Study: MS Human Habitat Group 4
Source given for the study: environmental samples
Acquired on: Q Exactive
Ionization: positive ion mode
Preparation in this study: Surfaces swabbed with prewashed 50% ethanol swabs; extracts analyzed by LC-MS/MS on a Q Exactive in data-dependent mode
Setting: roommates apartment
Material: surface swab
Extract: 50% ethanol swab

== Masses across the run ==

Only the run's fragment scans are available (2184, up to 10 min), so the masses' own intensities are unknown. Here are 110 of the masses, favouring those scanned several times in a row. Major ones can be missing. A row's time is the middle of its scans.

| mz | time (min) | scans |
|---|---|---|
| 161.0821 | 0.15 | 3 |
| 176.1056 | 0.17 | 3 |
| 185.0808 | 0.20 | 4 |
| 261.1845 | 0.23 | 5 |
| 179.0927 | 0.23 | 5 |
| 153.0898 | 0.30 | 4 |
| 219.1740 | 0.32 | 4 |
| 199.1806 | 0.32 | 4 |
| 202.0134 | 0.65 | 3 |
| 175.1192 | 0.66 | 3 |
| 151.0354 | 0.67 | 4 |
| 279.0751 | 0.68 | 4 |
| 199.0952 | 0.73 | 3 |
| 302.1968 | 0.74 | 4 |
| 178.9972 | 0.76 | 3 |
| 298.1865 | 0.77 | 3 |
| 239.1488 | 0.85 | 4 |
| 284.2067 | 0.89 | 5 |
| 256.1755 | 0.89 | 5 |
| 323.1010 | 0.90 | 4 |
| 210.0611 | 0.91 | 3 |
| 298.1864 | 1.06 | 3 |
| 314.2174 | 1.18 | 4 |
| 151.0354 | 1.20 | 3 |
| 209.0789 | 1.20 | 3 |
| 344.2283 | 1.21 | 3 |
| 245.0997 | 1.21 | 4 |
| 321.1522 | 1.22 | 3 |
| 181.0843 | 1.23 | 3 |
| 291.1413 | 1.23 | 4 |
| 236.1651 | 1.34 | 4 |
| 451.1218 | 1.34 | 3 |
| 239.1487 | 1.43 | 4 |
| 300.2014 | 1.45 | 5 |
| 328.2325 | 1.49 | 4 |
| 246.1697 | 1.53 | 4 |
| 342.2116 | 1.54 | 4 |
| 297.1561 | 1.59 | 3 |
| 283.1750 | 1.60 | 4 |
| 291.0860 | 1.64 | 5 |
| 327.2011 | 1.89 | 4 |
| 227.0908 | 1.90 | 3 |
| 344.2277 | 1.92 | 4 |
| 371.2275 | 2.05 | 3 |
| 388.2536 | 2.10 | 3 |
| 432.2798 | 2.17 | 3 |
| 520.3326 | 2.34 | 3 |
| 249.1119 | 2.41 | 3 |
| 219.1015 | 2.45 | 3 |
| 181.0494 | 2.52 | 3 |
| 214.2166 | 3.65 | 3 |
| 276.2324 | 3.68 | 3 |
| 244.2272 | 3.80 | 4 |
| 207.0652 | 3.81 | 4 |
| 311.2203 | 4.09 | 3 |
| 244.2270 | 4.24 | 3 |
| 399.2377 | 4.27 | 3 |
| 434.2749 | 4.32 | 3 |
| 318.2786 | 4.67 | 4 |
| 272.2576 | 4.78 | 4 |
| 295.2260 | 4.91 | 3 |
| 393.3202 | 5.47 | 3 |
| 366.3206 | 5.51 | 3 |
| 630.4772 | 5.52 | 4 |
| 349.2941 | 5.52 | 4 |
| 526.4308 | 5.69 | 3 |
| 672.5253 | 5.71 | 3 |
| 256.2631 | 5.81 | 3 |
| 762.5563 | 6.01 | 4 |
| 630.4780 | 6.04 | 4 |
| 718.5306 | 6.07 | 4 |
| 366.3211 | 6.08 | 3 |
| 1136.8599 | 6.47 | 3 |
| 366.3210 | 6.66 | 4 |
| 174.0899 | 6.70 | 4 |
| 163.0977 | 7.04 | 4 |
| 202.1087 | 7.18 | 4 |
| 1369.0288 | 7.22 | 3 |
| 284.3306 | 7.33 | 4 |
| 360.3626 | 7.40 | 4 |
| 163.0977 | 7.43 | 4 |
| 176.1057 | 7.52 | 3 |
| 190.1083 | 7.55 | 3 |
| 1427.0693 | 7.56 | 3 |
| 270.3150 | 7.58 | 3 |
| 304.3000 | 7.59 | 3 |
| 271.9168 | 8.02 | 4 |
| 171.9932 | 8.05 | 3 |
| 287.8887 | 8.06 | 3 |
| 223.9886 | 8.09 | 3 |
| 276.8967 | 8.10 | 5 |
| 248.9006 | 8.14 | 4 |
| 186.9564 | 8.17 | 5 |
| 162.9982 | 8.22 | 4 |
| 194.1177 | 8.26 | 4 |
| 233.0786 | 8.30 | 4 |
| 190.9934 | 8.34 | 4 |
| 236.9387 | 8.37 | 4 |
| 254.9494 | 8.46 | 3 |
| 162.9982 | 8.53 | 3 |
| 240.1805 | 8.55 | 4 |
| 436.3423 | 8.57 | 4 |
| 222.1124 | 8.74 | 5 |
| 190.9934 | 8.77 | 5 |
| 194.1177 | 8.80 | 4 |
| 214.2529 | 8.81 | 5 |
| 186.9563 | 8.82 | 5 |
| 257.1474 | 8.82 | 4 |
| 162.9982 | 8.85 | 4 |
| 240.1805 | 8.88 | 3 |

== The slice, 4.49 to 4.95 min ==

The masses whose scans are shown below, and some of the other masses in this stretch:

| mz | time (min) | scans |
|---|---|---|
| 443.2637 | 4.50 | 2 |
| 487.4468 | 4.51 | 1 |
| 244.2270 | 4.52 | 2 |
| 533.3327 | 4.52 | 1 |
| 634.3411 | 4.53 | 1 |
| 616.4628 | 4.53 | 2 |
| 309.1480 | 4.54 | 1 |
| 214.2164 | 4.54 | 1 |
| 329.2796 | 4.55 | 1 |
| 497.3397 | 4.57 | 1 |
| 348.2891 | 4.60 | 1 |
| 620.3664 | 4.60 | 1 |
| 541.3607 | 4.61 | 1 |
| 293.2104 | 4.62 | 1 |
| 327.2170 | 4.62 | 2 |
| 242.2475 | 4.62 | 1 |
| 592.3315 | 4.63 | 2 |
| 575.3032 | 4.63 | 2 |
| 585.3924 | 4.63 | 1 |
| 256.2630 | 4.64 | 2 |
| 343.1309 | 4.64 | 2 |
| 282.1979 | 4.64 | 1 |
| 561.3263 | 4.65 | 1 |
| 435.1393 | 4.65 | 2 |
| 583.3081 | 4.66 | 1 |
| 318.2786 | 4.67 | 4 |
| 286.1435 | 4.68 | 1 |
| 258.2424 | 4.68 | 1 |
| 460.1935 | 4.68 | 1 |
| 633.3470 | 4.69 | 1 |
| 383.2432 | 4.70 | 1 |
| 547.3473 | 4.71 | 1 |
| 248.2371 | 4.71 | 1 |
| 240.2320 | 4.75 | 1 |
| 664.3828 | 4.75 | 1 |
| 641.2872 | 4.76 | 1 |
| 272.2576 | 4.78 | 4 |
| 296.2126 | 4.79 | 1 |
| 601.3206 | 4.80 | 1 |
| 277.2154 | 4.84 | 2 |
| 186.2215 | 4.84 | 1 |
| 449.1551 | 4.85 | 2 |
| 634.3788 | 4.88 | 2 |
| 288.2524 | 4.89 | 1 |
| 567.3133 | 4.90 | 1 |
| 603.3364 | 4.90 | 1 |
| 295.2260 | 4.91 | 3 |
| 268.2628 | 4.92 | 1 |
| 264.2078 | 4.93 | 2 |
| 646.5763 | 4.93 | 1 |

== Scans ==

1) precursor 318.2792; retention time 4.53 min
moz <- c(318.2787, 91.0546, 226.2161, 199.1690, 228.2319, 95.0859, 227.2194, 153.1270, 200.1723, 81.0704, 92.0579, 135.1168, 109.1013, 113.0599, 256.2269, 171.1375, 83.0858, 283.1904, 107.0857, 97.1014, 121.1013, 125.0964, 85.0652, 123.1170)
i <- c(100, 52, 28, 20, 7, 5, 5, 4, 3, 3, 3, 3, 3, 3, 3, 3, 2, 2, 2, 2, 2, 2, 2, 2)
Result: Tentative composition C21H36NO+. Estimated probability 0.80.
Peak formulas, by exact mass: 81.0704: C6H9+; 83.0858: C6H11+; 91.0546: C7H7+; 95.0859: C7H11+; 109.1013: C8H13+; 135.1168: C10H15+; 153.1270: C10H17O+; 226.2161: C14H28NO+ loss of C7H8; 228.2319: C14H30NO+ loss of C7H6; 318.2787: C21H36NO+ (precursor)

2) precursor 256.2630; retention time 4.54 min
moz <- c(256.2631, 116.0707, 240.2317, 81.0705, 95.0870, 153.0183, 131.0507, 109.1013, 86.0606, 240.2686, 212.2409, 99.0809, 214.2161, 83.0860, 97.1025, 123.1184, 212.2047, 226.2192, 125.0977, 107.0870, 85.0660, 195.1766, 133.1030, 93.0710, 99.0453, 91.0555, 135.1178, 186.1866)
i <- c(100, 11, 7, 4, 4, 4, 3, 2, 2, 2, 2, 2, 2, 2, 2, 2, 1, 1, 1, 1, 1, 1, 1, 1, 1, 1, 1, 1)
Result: C16H34NO+; most likely C16H33NO as [M+H]+. No structure assigned.

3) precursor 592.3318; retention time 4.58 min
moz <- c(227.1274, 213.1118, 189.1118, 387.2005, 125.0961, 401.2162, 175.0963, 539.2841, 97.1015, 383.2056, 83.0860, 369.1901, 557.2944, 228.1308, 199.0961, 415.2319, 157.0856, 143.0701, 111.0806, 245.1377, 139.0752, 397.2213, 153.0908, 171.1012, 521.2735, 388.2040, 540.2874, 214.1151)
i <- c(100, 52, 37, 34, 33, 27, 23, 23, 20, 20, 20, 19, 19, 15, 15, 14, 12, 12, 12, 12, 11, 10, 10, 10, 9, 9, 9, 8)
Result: Tentative composition C28H50NO12+.
Peak formulas, by exact mass: 83.0860: C6H11+; 97.1015: C7H13+; 111.0806: C7H11O+; 125.0961: C8H13O+; 139.0752: C8H11O2+; 143.0701: C7H11O3+; 153.0908: C9H13O2+; 157.0856: C8H13O3+; 171.1012: C9H15O3+; 175.0963: C8H15O4+; 189.1118: C9H17O4+; 199.0961: C10H15O4+; 213.1118: C11H17O4+; 227.1274: C12H19O4+; 245.1377: C12H21O5+; 369.1901: C19H29O7+; 383.2056: C20H31O7+; 387.2005: C19H31O8+; 397.2213: C21H33O7+; 401.2162: C20H33O8+; 415.2319: C21H35O8+; 521.2735: C28H41O9+; 539.2841: C28H43O10+ loss of 2 H2O + NH3; 557.2944: C28H45O11+ loss of H2O + NH3

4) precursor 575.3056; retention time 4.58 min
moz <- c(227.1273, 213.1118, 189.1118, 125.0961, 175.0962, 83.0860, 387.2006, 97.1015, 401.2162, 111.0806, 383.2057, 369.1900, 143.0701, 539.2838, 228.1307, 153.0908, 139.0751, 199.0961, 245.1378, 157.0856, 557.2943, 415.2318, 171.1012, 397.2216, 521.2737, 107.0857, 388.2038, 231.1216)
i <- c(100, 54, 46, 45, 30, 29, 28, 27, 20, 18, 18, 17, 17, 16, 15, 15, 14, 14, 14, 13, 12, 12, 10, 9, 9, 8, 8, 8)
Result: Tentative composition C28H47O12+.
Peak formulas, by exact mass: 83.0860: C6H11+; 97.1015: C7H13+; 107.0857: C8H11+; 111.0806: C7H11O+; 125.0961: C8H13O+; 139.0751: C8H11O2+; 143.0701: C7H11O3+; 153.0908: C9H13O2+; 157.0856: C8H13O3+; 171.1012: C9H15O3+; 175.0962: C8H15O4+; 189.1118: C9H17O4+; 199.0961: C10H15O4+; 213.1118: C11H17O4+; 227.1273: C12H19O4+; 231.1216: C11H19O5+; 245.1378: C12H21O5+; 369.1900: C19H29O7+; 383.2057: C20H31O7+; 387.2006: C19H31O8+; 397.2216: C21H33O7+; 401.2162: C20H33O8+; 415.2318: C21H35O8+; 521.2737: C28H41O9+ loss of 3 H2O; 539.2838: C28H43O10+ loss of 2 H2O; 557.2943: C28H45O11+ loss of H2O

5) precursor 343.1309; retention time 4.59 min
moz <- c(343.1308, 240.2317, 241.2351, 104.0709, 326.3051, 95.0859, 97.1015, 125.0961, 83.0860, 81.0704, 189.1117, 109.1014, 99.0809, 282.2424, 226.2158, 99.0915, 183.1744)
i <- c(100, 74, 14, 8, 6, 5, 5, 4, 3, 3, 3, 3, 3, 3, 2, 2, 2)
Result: Fragments with one fitting formula: 125.0961 C8H13O+, 104.0709 C4H10NO2+, 97.1015 C7H13+, 95.0859 C7H11+.

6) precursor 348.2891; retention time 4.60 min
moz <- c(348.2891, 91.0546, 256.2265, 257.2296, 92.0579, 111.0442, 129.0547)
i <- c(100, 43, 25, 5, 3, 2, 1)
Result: C22H38NO2+; most likely C22H38NO2 as [M]+. No structure assigned. Estimated probability 0.96.
Possible structures for C22H38NO2 [M]+ (probability): C[N+](C)(CCCCCCCCCCCCC(=O)O)Cc1ccccc1 (in silico): 0.19; other: 0.81
Peak formulas, by exact mass: 91.0546: C7H7+; 256.2265: C15H30NO2+ loss of C7H8; 348.2891: C22H38NO2+ (precursor)

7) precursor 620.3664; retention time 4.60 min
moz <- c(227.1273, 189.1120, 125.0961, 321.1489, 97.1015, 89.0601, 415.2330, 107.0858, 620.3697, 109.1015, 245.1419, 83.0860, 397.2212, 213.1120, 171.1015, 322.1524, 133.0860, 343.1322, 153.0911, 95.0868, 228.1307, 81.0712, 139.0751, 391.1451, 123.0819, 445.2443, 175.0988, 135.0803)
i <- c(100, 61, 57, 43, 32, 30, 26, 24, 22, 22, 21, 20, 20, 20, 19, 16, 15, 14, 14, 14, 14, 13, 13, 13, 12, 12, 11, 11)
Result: Tentative composition C30H54NO12+. A better scan would help confirm this. Estimated probability 0.63.
Peak formulas, by exact mass: 83.0860: C6H11+; 89.0601: C4H9O2+; 97.1015: C7H13+; 107.0858: C8H11+; 109.1015: C8H13+; 125.0961: C8H13O+; 135.0803: C9H11O+; 139.0751: C8H11O2+; 153.0911: C9H13O2+; 171.1015: C9H15O3+; 175.0988: C11H13NO+•; 189.1120: C9H17O4+; 213.1120: C11H17O4+; 227.1273: C12H19O4+; 245.1419: C15H19NO2+•; 321.1489: C21H21O3+; 391.1451: C16H25NO10+•; 397.2212: C21H33O7+; 415.2330: C21H35O8+; 445.2443: C22H37O9+; 620.3697: C30H54NO12+ (precursor)

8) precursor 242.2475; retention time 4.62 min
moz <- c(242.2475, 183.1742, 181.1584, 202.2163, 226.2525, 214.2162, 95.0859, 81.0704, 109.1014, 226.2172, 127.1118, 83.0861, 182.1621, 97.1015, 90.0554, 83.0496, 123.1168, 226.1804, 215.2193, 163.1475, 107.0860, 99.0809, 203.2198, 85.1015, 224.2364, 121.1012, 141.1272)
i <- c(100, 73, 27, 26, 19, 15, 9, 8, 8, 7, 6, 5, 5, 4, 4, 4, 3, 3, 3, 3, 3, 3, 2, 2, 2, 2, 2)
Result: Ion formula C15H32NO+; adduct and structure open. Estimated probability 0.98.
Peak formulas, by exact mass: 81.0704: C6H9+; 83.0496: C5H7O+; 83.0861: C6H11+; 95.0859: C7H11+; 97.1015: C7H13+; 109.1014: C8H13+; 123.1168: C9H15+; 127.1118: C8H15O+; 183.1742: C12H23O+ loss of C3H9N; 202.2163: C12H28NO+ loss of C3H4; 214.2162: C13H28NO+ loss of C2H4; 226.2172: C14H28NO+ loss of CH4; 242.2475: C15H32NO+ (precursor)

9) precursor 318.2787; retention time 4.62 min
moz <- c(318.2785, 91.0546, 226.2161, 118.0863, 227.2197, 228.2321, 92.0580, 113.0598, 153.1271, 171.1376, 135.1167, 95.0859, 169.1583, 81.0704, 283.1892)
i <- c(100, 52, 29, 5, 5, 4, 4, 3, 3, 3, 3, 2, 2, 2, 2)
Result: C21H36NO+; most likely C21H36NO as [M]+. No structure assigned. Estimated probability 0.90. Class: Benzene and substituted derivatives.
Possible structures for C21H36NO [M]+ (probability): CC(=O)CCCCCCCCCC[N+](C)(C)Cc1ccccc1 (in silico): 0.20; benzyl-dodecanoyl-dimethylazanium, CCCCCCCCCCCC(=O)[N+](C)(C)Cc1ccccc1: 0.03; other: 0.77
Peak formulas, by exact mass: 91.0546: C7H7+; 95.0859: C7H11+; 135.1167: C10H15+; 153.1271: C10H17O+; 169.1583: C11H21O+; 226.2161: C14H28NO+ loss of C7H8; 228.2321: C14H30NO+ loss of C7H6; 318.2785: C21H36NO+ (precursor)

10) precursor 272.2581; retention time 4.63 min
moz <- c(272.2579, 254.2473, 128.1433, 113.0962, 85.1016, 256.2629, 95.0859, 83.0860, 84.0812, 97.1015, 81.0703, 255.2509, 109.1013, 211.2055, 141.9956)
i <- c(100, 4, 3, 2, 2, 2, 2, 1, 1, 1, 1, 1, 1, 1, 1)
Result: Ion formula C16H34NO2+; adduct and structure open. Estimated probability 1.00. Class: Fatty Acyls.
Peak formulas, by exact mass: 81.0703: C6H9+; 83.0860: C6H11+; 84.0812: C5H10N+; 85.1016: C6H13+; 95.0859: C7H11+; 97.1015: C7H13+; 109.1013: C8H13+; 113.0962: C7H13O+; 128.1433: C8H18N+; 211.2055: C14H27O+ loss of C2H7NO; 254.2473: C16H32NO+ loss of H2O; 272.2579: C16H34NO2+ (precursor)

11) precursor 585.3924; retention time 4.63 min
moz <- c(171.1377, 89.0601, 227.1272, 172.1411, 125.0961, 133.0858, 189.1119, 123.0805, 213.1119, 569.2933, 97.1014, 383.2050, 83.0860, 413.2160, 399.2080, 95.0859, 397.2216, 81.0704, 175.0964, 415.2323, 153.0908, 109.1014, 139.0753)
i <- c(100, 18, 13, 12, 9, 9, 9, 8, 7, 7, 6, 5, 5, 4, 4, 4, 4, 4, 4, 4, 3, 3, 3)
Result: Fragments with one fitting formula: 123.0805 C8H11O+, 97.1014 C7H13+, 89.0601 C4H9O2+. Tentative formulas, best first: C39H53O4+ 0.47.

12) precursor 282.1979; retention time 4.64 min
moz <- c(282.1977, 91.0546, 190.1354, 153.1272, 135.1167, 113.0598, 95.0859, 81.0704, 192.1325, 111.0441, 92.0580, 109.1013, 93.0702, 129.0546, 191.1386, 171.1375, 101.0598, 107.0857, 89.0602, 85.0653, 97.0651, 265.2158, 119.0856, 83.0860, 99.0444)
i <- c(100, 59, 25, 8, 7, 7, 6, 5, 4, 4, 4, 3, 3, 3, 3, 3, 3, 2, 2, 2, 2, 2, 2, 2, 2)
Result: Fragments with one fitting formula: 135.1167 C10H15+, 109.1013 C8H13+, 95.0859 C7H11+, 93.0702 C7H9+, 91.0546 C7H7+, 81.0704 C6H9+.

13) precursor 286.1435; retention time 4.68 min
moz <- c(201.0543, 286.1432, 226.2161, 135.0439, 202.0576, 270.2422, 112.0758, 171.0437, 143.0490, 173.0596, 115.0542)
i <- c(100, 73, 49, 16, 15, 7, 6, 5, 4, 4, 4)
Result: Ion formula C17H20NO3+; adduct and structure open. Estimated probability 1.00. Class: Benzodioxoles.
Peak formulas, by exact mass: 112.0758: C6H10NO+; 135.0439: C8H7O2+; 171.0437: C11H7O2+; 201.0543: C12H9O3+ loss of C5H11N; 286.1432: C17H20NO3+ (precursor)

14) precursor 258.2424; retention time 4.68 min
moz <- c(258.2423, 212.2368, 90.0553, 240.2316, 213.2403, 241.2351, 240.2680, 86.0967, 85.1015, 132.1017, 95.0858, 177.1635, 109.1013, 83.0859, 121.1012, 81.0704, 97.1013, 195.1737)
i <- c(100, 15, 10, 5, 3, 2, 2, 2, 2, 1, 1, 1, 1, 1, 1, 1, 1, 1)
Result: C15H32NO2+; most likely C15H31NO2 as [M+H]+. No structure assigned. Estimated probability 0.96. Class: Carboxylic acids and derivatives.
Peak formulas, by exact mass: 81.0704: C6H9+; 83.0859: C6H11+; 85.1015: C6H13+; 86.0967: C5H12N+; 90.0553: C3H8NO2+; 95.0858: C7H11+; 97.1013: C7H13+; 109.1013: C8H13+; 121.1012: C9H13+; 132.1017: C6H14NO2+; 177.1635: C13H21+; 195.1737: C13H23O+; 212.2368: C14H30N+ loss of CH2O2; 240.2316: C15H30NO+ loss of H2O; 258.2423: C15H32NO2+ (precursor)

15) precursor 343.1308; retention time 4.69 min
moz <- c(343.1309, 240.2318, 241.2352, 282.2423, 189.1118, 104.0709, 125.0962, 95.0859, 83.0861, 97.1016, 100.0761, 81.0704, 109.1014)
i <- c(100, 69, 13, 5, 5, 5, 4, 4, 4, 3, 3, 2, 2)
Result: Fragments with one fitting formula: 125.0962 C8H13O+, 104.0709 C4H10NO2+, 95.0859 C7H11+, 83.0861 C6H11+.

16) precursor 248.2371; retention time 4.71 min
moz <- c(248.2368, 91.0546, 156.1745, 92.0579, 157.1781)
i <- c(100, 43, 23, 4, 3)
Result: [M]+ of C17H30N; best candidate, uncertain: Benzyl-dimethyl-octylammonium, CCCCCCCC[N+](C)(C)Cc1ccccc1. Estimated probability 0.64. Class: Benzene and substituted derivatives.
Possible structures for C17H30N [M]+ (probability): Benzyl-dimethyl-octylammonium, CCCCCCCC[N+](C)(C)Cc1ccccc1: 0.64; other: 0.36
Peak formulas, by exact mass: 91.0546: C7H7+; 156.1745: C10H22N+ loss of C7H8; 248.2368: C17H30N+ (precursor)

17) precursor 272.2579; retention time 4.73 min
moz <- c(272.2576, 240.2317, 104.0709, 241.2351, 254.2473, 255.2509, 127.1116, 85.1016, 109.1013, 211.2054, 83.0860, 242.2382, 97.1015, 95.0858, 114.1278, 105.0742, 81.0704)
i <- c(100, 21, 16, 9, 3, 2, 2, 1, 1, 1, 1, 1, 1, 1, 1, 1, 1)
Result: Ion formula C16H34NO2+; adduct and structure open. Estimated probability 1.00.
Peak formulas, by exact mass: 83.0860: C6H11+; 85.1016: C6H13+; 95.0858: C7H11+; 97.1015: C7H13+; 104.0709: C4H10NO2+; 109.1013: C8H13+; 114.1278: C7H16N+; 127.1116: C8H15O+; 211.2054: C14H27O+ loss of C2H7NO; 240.2317: C15H30NO+ loss of CH4O; 254.2473: C16H32NO+ loss of H2O; 272.2576: C16H34NO2+ (precursor)

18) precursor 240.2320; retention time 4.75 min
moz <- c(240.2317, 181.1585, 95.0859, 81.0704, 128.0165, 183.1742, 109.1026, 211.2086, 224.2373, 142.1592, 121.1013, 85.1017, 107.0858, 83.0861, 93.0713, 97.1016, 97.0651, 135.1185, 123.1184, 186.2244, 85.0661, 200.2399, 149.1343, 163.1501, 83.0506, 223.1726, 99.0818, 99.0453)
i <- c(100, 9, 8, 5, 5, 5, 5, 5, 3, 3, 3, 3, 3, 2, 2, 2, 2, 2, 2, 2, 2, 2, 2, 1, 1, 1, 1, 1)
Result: Ion formula C15H30NO+; adduct and structure open. Estimated probability 0.91.
Peak formulas, by exact mass: 81.0704: C6H9+; 83.0861: C6H11+; 85.1017: C6H13+; 95.0859: C7H11+; 97.0651: C6H9O+; 97.1016: C7H13+; 107.0858: C8H11+; 121.1013: C9H13+; 142.1592: C9H20N+ loss of C6H10O; 181.1585: C12H21O+ loss of C3H9N; 183.1742: C12H23O+ loss of C3H7N; 240.2317: C15H30NO+ (precursor)

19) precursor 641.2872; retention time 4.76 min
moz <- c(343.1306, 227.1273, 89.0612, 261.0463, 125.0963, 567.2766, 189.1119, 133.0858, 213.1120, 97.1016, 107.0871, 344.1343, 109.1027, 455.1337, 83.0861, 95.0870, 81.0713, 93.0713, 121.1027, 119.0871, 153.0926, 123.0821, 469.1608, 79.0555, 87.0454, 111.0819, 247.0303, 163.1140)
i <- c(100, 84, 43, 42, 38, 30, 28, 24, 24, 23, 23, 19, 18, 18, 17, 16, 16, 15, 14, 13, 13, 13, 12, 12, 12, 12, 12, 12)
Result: Fragments with one fitting formula: 125.0963 C8H13O+, 97.1016 C7H13+, 83.0861 C6H11+.

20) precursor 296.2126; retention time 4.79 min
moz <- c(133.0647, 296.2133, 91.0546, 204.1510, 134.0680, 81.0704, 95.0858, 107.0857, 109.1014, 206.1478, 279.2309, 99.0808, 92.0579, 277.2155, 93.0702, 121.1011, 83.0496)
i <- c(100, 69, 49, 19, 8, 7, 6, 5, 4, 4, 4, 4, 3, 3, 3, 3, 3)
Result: Fragments with one fitting formula: 95.0858 C7H11+, 91.0546 C7H7+, 81.0704 C6H9+.

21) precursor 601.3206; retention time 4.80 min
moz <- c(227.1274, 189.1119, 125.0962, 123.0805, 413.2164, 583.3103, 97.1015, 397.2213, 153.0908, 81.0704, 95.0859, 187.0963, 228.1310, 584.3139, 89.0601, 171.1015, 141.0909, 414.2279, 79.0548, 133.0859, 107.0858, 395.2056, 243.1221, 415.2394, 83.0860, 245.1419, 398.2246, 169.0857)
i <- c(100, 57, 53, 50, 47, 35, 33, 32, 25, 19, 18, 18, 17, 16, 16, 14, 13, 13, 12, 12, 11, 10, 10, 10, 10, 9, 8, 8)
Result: C30H49O12+; most likely C30H48O12 as [M+H]+. No structure assigned. Estimated probability 0.92.
Peak formulas, by exact mass: 79.0548: C6H7+; 81.0704: C6H9+; 83.0860: C6H11+; 89.0601: C4H9O2+; 95.0859: C7H11+; 97.1015: C7H13+; 107.0858: C8H11+; 123.0805: C8H11O+; 125.0962: C8H13O+; 141.0909: C8H13O2+; 153.0908: C9H13O2+; 169.0857: C9H13O3+; 171.1015: C9H15O3+; 187.0963: C9H15O4+; 189.1119: C9H17O4+; 227.1274: C12H19O4+; 243.1221: C12H19O5+; 395.2056: C21H31O7+; 397.2213: C21H33O7+; 413.2164: C21H33O8+; 583.3103: C30H47O11+ loss of H2O

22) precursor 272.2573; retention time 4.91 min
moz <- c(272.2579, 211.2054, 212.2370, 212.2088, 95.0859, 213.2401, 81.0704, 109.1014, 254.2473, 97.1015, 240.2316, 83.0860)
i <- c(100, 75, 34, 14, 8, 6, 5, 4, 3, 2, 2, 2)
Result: Ion formula C16H34NO2+; adduct and structure open. Estimated probability 0.97.
Peak formulas, by exact mass: 81.0704: C6H9+; 95.0859: C7H11+; 109.1014: C8H13+; 211.2054: C14H27O+ loss of C2H7NO; 212.2370: C14H30N+ loss of C2H4O2; 254.2473: C16H32NO+ loss of H2O; 272.2579: C16H34NO2+ (precursor)

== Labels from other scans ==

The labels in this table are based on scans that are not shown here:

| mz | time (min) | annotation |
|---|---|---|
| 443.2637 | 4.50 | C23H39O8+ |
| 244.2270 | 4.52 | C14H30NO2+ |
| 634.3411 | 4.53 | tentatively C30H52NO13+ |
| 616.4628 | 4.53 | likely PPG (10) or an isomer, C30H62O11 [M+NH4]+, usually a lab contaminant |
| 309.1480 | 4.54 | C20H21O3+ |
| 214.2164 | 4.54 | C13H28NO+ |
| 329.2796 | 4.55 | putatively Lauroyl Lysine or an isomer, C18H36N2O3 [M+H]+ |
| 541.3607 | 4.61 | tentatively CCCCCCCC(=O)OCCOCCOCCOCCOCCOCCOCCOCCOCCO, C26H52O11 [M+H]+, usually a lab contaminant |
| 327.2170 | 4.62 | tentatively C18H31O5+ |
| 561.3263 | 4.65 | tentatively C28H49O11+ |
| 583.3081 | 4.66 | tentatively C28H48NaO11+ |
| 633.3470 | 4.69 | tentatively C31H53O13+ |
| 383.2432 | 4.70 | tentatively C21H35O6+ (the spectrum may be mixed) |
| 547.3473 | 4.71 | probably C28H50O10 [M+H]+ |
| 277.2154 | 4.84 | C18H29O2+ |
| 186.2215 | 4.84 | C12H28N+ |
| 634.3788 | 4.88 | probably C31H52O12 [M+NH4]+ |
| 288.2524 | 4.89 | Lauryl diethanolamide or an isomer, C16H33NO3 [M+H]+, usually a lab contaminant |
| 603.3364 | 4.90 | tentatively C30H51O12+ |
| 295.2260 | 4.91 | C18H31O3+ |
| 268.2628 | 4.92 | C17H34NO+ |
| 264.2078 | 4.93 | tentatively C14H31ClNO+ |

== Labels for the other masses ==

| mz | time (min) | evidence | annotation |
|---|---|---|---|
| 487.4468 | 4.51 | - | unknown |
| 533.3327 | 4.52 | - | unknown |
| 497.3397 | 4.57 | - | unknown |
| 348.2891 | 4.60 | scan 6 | probably C22H38NO2 [M]+ |
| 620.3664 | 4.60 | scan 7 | tentatively C30H54NO12+ |
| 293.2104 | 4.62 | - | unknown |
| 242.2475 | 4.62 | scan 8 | C15H32NO+ |
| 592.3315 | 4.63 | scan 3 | tentatively C28H50NO12+ |
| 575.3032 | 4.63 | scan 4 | tentatively C28H47O12+ |
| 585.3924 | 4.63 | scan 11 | unknown |
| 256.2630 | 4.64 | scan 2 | probably C16H33NO [M+H]+ |
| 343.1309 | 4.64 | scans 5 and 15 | unknown |
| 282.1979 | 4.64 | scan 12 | unknown |
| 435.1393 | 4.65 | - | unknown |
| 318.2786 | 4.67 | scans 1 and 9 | probably C21H36NO [M]+ |
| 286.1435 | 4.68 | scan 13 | C17H20NO3+ |
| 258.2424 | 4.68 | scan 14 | probably C15H31NO2 [M+H]+ |
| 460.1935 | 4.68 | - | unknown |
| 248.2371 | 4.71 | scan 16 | tentatively Benzyl-dimethyl-octylammonium, C17H30N [M]+, usually a lab contaminant |
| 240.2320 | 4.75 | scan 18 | C15H30NO+ |
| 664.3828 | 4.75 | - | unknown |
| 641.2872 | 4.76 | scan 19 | unknown |
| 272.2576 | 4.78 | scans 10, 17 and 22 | C16H34NO2+ |
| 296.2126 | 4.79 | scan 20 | unknown |
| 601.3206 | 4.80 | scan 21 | probably C30H48O12 [M+H]+ |
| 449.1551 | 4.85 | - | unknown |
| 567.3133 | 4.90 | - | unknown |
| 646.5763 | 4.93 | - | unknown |